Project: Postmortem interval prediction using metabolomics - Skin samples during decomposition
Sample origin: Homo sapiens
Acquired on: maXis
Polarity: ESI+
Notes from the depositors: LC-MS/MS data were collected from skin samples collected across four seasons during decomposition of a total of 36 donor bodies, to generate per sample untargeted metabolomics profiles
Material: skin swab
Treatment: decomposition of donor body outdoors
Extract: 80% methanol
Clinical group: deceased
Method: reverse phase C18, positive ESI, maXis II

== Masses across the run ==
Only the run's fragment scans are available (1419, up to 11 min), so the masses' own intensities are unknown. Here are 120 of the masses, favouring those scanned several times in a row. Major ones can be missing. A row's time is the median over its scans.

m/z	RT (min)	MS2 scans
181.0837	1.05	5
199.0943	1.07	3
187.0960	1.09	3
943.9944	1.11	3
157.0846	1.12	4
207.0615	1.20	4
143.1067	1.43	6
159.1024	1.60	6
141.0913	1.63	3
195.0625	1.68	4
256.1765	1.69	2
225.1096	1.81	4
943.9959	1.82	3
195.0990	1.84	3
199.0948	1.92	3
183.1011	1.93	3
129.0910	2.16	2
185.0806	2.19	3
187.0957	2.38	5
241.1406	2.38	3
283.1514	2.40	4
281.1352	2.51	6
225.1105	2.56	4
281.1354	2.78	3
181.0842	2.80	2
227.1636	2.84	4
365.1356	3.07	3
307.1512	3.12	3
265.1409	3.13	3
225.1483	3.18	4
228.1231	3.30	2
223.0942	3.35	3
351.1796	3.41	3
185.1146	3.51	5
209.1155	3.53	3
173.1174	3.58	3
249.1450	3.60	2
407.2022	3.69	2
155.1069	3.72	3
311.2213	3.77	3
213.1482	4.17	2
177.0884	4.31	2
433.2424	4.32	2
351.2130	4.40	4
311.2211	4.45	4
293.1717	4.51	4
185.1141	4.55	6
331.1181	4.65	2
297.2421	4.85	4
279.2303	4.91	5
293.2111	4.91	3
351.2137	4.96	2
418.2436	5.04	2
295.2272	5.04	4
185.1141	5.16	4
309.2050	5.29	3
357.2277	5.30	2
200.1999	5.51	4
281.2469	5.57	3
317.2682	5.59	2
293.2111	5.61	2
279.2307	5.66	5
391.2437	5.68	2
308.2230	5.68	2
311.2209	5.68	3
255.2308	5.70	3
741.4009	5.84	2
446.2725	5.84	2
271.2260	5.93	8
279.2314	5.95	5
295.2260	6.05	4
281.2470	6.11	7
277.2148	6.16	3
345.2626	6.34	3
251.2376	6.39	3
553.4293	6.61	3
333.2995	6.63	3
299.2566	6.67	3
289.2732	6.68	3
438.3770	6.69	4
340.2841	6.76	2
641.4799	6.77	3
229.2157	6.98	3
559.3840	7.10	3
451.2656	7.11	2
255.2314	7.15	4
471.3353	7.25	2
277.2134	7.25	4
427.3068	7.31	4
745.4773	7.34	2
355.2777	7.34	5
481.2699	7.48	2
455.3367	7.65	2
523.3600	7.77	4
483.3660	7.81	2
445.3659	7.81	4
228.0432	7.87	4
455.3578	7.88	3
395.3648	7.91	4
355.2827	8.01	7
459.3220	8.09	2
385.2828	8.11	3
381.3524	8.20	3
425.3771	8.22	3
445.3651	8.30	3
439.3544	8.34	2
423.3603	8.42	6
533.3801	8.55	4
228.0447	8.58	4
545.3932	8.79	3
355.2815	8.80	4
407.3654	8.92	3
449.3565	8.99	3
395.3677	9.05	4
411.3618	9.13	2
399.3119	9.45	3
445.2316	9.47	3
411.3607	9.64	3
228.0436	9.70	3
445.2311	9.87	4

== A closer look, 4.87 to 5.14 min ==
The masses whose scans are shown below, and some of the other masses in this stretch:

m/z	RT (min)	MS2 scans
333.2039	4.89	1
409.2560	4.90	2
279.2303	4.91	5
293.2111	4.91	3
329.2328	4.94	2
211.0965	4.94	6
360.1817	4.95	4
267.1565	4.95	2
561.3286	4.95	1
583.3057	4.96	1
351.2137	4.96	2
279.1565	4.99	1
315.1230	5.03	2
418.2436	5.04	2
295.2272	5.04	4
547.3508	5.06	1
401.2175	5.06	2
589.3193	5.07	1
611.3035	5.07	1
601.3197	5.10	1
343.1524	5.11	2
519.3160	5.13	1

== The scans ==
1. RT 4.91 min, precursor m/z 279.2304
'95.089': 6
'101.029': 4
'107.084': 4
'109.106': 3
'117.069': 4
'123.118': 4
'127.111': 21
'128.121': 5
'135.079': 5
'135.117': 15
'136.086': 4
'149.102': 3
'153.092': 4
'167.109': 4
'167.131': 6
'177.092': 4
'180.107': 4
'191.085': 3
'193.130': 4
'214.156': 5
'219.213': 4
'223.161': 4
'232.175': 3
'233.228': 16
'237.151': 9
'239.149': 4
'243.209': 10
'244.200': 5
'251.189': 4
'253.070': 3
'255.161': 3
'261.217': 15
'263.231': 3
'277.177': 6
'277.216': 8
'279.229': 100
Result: The ion is C18H31O2+.

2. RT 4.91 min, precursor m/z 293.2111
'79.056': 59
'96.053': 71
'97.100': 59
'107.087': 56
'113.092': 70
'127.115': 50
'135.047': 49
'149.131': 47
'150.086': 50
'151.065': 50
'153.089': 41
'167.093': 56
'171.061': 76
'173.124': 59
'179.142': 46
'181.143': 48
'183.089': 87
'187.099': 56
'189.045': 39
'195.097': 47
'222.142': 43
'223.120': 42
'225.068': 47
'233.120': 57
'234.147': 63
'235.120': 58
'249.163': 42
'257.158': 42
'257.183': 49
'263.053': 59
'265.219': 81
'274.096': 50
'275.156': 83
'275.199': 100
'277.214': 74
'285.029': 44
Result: The ion is C18H29O3+. A better scan would help confirm this. Some main peaks are unassigned, so the spectrum may be mixed.

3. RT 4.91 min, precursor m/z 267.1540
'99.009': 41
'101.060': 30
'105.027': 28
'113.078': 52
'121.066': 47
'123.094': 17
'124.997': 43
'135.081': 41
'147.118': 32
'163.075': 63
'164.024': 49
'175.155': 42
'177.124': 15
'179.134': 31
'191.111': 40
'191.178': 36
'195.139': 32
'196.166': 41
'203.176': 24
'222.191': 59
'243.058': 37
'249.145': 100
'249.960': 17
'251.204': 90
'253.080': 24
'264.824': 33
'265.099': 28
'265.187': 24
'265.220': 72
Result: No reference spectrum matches. No confident formula. Precursor loses H2O to 249.145.

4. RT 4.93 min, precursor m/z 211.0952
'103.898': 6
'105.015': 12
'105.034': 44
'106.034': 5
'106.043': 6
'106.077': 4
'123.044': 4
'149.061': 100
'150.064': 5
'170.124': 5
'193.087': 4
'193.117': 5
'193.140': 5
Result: [M+H]+ of C11H14O4, probably 2-(2-Hydroxyethoxy)ethyl benzoate, O=C(OCCOCCO)c1ccccc1. (p = 0.74).
Candidates for C11H14O4 [M+H]+, with the chance of each: 2-(2-Hydroxyethoxy)ethyl benzoate, O=C(OCCOCCO)c1ccccc1: 0.74 | not listed: 0.26
Fragment ions: 105.034 C7H5O+ benzoyl | 123.044 C7H7O2+ (piece *OC(=O)c1ccccc1) | 149.061 C9H9O2+ (piece *CCOC(=O)c1ccccc1)

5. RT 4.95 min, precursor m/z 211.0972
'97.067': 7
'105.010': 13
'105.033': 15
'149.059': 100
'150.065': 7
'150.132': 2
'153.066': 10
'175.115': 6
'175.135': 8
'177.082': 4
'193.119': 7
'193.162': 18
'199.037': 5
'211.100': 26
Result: [M+H]+ of C11H14O4, probably 2-(2-Hydroxyethoxy)ethyl benzoate, O=C(OCCOCCO)c1ccccc1. (p = 0.71). Class: Benzene and substituted derivatives. A better scan would help confirm this.
Candidates for C11H14O4 [M+H]+, with the chance of each: 2-(2-Hydroxyethoxy)ethyl benzoate, O=C(OCCOCCO)c1ccccc1: 0.71 | not listed: 0.29
Fragment ions: 105.033 C7H5O+ benzoyl | 149.059 C9H9O2+ (piece *CCOC(=O)c1ccccc1)

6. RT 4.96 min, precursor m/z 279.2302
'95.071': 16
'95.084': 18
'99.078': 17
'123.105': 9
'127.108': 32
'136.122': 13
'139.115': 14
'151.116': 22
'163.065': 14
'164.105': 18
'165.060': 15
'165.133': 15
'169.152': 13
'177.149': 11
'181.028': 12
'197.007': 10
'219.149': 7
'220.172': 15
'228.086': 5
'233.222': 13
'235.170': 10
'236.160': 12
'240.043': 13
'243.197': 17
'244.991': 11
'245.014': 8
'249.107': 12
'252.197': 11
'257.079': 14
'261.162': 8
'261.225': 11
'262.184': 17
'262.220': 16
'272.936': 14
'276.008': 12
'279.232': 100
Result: Ion formula probably C18H31O2+. A better scan would help confirm this.

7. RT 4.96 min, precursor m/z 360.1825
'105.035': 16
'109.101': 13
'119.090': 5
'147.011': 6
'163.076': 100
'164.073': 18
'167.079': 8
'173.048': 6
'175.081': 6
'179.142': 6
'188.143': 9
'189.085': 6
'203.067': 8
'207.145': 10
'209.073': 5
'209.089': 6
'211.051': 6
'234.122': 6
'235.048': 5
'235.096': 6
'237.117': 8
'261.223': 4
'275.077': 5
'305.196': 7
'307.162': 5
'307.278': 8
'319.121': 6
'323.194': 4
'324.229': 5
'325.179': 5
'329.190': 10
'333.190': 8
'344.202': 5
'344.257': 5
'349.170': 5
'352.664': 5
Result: Ion formula probably C20H26NO5+. A better scan would help confirm this. (p = 0.74).
Fragment ions: 105.035 C7H5O+ | 109.101 C8H13+ | 163.076 C10H11O2+ loss of C10H15NO3 | 179.142 C12H19O+ loss of C8H7NO4 | 188.143 C13H18N+ loss of C7H8O5 | 235.096 C13H15O4+ loss of C7H11NO

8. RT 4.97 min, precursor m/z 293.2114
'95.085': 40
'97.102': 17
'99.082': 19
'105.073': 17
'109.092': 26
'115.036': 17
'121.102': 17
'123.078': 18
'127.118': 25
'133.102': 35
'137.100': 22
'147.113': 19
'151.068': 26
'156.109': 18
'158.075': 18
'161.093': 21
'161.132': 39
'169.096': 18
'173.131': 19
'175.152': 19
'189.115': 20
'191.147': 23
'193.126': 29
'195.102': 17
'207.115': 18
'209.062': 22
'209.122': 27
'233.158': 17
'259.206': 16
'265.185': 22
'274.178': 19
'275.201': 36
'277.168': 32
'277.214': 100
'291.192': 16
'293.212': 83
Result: Ion formula probably C18H29O3+.

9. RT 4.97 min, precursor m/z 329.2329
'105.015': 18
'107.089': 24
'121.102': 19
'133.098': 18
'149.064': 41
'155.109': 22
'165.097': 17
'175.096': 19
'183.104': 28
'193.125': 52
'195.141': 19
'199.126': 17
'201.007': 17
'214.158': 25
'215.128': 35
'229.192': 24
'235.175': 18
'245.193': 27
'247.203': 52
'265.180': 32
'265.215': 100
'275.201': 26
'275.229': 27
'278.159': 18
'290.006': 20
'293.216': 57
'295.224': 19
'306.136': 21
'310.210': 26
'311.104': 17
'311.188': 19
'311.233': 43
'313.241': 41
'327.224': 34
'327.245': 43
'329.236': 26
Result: Ion formula probably C18H33O5+. A better scan would help confirm this. Some main peaks are unassigned, so the spectrum may be mixed.

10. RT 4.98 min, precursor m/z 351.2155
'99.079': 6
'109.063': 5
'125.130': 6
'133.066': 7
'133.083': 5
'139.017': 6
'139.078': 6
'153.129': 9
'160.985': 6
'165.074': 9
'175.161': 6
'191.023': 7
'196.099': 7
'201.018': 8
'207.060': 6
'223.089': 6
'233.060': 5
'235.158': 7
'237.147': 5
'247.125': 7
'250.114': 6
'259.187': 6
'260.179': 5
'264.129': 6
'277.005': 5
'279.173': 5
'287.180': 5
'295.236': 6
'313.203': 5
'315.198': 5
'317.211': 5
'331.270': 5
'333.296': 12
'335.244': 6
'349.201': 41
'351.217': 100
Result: Ion formula probably C20H31O5+. A better scan would help confirm this.

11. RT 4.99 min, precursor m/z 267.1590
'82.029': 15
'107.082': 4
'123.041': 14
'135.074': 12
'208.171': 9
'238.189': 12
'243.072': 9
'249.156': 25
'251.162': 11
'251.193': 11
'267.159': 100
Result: Ion formula probably C15H23O4+. A better scan would help confirm this.

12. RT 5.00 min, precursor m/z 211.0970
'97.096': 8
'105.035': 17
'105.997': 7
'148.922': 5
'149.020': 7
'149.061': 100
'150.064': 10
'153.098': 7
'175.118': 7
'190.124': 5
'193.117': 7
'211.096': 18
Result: [M+H]+ of C11H14O4, probably 2-(2-Hydroxyethoxy)ethyl benzoate, O=C(OCCOCCO)c1ccccc1. (p = 0.71). Class: Benzene and substituted derivatives. A better scan would help confirm this.
Candidates for C11H14O4 [M+H]+, with the chance of each: 2-(2-Hydroxyethoxy)ethyl benzoate, O=C(OCCOCCO)c1ccccc1: 0.71 | not listed: 0.29
Fragment ions: 105.035 C7H5O+ benzoyl | 149.061 C9H9O2+ (piece *CCOC(=O)c1ccccc1) | 211.096 precursor

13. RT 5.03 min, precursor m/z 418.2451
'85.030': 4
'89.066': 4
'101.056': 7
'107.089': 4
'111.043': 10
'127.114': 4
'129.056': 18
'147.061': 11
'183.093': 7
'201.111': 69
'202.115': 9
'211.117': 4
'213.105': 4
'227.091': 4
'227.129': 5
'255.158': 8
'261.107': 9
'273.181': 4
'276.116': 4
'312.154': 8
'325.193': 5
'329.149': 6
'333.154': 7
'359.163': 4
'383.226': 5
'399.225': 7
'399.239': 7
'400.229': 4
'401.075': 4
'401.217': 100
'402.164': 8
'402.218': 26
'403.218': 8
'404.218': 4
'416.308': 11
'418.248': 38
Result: Ion formula probably C20H36NO8+. (p = 0.67).
Fragment ions: 111.043 C6H7O2+ | 129.056 C6H9O3+ | 201.111 C10H17O4+ | 211.117 C8H19O6+ | 227.091 C11H15O5+ loss of C9H21NO3 | 227.129 C12H19O4+ loss of C8H17NO4 | 255.158 C14H23O4+ loss of C6H13NO4 | 333.154 C15H25O8+ loss of C5H11N | 401.217 C20H33O8+ loss of NH3 | 418.248 precursor

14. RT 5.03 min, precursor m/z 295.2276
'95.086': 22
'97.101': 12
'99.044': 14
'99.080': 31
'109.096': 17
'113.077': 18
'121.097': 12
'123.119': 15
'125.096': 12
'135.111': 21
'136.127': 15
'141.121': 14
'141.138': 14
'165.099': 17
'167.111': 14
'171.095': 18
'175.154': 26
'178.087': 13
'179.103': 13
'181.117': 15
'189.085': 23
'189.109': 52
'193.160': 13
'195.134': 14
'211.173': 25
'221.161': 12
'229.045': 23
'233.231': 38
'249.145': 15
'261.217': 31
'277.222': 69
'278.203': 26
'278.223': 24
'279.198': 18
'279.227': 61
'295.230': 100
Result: The ion is C18H31O3+. A better scan would help confirm this. Some main peaks are unassigned, so the spectrum may be mixed.

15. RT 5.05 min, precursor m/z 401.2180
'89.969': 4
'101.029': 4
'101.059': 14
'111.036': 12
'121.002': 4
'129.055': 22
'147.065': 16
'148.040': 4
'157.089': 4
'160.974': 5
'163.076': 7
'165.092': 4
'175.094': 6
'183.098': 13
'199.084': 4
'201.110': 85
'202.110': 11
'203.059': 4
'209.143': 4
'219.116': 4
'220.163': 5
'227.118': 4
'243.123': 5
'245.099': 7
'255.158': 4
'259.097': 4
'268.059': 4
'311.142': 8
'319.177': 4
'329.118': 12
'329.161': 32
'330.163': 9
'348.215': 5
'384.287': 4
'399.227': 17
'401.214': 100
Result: The ion is C20H33O8+. A better scan would help confirm this.

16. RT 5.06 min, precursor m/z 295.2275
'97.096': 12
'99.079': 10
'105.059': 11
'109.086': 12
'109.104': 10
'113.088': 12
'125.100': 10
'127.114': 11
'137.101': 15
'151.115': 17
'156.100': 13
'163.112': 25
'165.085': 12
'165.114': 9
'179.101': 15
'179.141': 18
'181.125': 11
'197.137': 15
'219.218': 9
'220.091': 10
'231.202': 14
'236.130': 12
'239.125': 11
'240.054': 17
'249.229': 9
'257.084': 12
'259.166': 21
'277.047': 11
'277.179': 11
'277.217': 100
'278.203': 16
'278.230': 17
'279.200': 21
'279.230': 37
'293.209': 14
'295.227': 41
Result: Ion formula probably C18H31O3+. Some main peaks are unassigned, so the spectrum may be mixed.

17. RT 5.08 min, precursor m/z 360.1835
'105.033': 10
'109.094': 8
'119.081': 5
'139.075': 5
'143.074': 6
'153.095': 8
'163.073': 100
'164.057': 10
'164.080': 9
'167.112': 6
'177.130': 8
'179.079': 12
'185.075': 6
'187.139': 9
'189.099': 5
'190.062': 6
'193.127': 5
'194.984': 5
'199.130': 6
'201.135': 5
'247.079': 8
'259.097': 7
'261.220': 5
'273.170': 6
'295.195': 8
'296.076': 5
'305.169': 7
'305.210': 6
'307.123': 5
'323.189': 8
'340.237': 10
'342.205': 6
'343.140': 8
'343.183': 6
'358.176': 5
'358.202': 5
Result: Ion formula probably C20H26NO5+. A better scan would help confirm this. Some main peaks are unassigned, so the spectrum may be mixed.

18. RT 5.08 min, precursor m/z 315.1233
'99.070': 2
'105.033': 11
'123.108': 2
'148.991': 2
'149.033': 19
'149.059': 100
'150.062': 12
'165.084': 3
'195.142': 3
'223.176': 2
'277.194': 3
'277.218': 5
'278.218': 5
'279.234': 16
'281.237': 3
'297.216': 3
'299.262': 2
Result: [M+H]+ of C18H18O5, probably Diethylene glycol dibenzoate, O=C(OCCOCCOC(=O)c1ccccc1)c1ccccc1. A better scan would help confirm this. (p = 0.83).
Candidates for C18H18O5 [M+H]+, with the chance of each: Diethylene glycol dibenzoate, O=C(OCCOCCOC(=O)c1ccccc1)c1ccccc1: 0.83 | not listed: 0.17
Fragment ions: 105.033 C7H5O+ benzoyl | 149.059 C9H9O2+ (piece *CCOC(=O)c1ccccc1)

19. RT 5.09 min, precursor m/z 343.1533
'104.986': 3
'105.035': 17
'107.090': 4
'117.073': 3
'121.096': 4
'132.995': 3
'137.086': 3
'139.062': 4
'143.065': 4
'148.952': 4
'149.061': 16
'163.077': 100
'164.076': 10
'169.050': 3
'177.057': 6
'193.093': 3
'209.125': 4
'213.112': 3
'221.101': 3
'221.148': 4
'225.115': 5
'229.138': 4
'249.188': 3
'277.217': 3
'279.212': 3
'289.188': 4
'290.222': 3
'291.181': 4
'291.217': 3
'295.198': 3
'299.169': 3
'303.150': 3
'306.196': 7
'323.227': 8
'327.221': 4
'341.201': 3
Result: Tentatively Di(propylene glycol) dibenzoate, CC(COCC(C)OC(=O)c1ccccc1)OC(=O)c1ccccc1 (C20H22O5, [M+H]+). (p = 0.63). Class: Benzene and substituted derivatives.
Candidates for C20H22O5 [M+H]+, with the chance of each: Di(propylene glycol) dibenzoate, CC(COCC(C)OC(=O)c1ccccc1)OC(=O)c1ccccc1: 0.63 | 2-(2-benzoyloxypropoxy)propyl benzoate, CC(COC(=O)c1ccccc1)OCC(C)OC(=O)c1ccccc1: 0.06 | not listed: 0.31
Fragment ions: 105.035 C7H5O+ | 149.061 C9H9O2+ loss of C11H14O3 | 163.077 C10H11O2+ loss of C10H12O3 | 225.115 C12H17O4+ loss of C8H6O

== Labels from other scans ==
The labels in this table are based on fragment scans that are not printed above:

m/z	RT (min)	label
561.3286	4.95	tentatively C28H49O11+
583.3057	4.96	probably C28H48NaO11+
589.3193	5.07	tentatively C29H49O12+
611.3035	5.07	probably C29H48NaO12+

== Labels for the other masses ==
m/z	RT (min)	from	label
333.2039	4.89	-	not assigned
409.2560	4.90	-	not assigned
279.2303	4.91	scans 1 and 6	probably C18H31O2+
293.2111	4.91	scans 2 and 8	probably C18H29O3+ (the spectrum may be mixed)
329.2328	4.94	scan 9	tentatively C18H33O5+ (the spectrum may be mixed)
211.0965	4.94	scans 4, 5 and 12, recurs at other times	likely 2-(2-Hydroxyethoxy)ethyl benzoate, C11H14O4 [M+H]+, usually a lab contaminant (perhaps background, or a peak's tail)
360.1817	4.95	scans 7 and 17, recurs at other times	tentatively C20H26NO5+ (perhaps background, or a peak's tail)
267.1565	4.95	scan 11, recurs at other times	tentatively C15H23O4+ (perhaps background, or a peak's tail)
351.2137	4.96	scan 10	tentatively C20H31O5+
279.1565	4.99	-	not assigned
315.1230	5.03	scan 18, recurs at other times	likely Diethylene glycol dibenzoate, C18H18O5 [M+H]+, usually a lab contaminant (perhaps background, or a peak's tail)
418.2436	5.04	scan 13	tentatively C20H36NO8+
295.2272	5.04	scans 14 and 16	probably C18H31O3+ (the spectrum may be mixed)
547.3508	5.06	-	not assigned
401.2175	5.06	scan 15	probably C20H33O8+
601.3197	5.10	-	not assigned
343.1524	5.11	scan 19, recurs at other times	tentatively Di(propylene glycol) dibenzoate, C20H22O5 [M+H]+, usually a lab contaminant (perhaps background, or a peak's tail)
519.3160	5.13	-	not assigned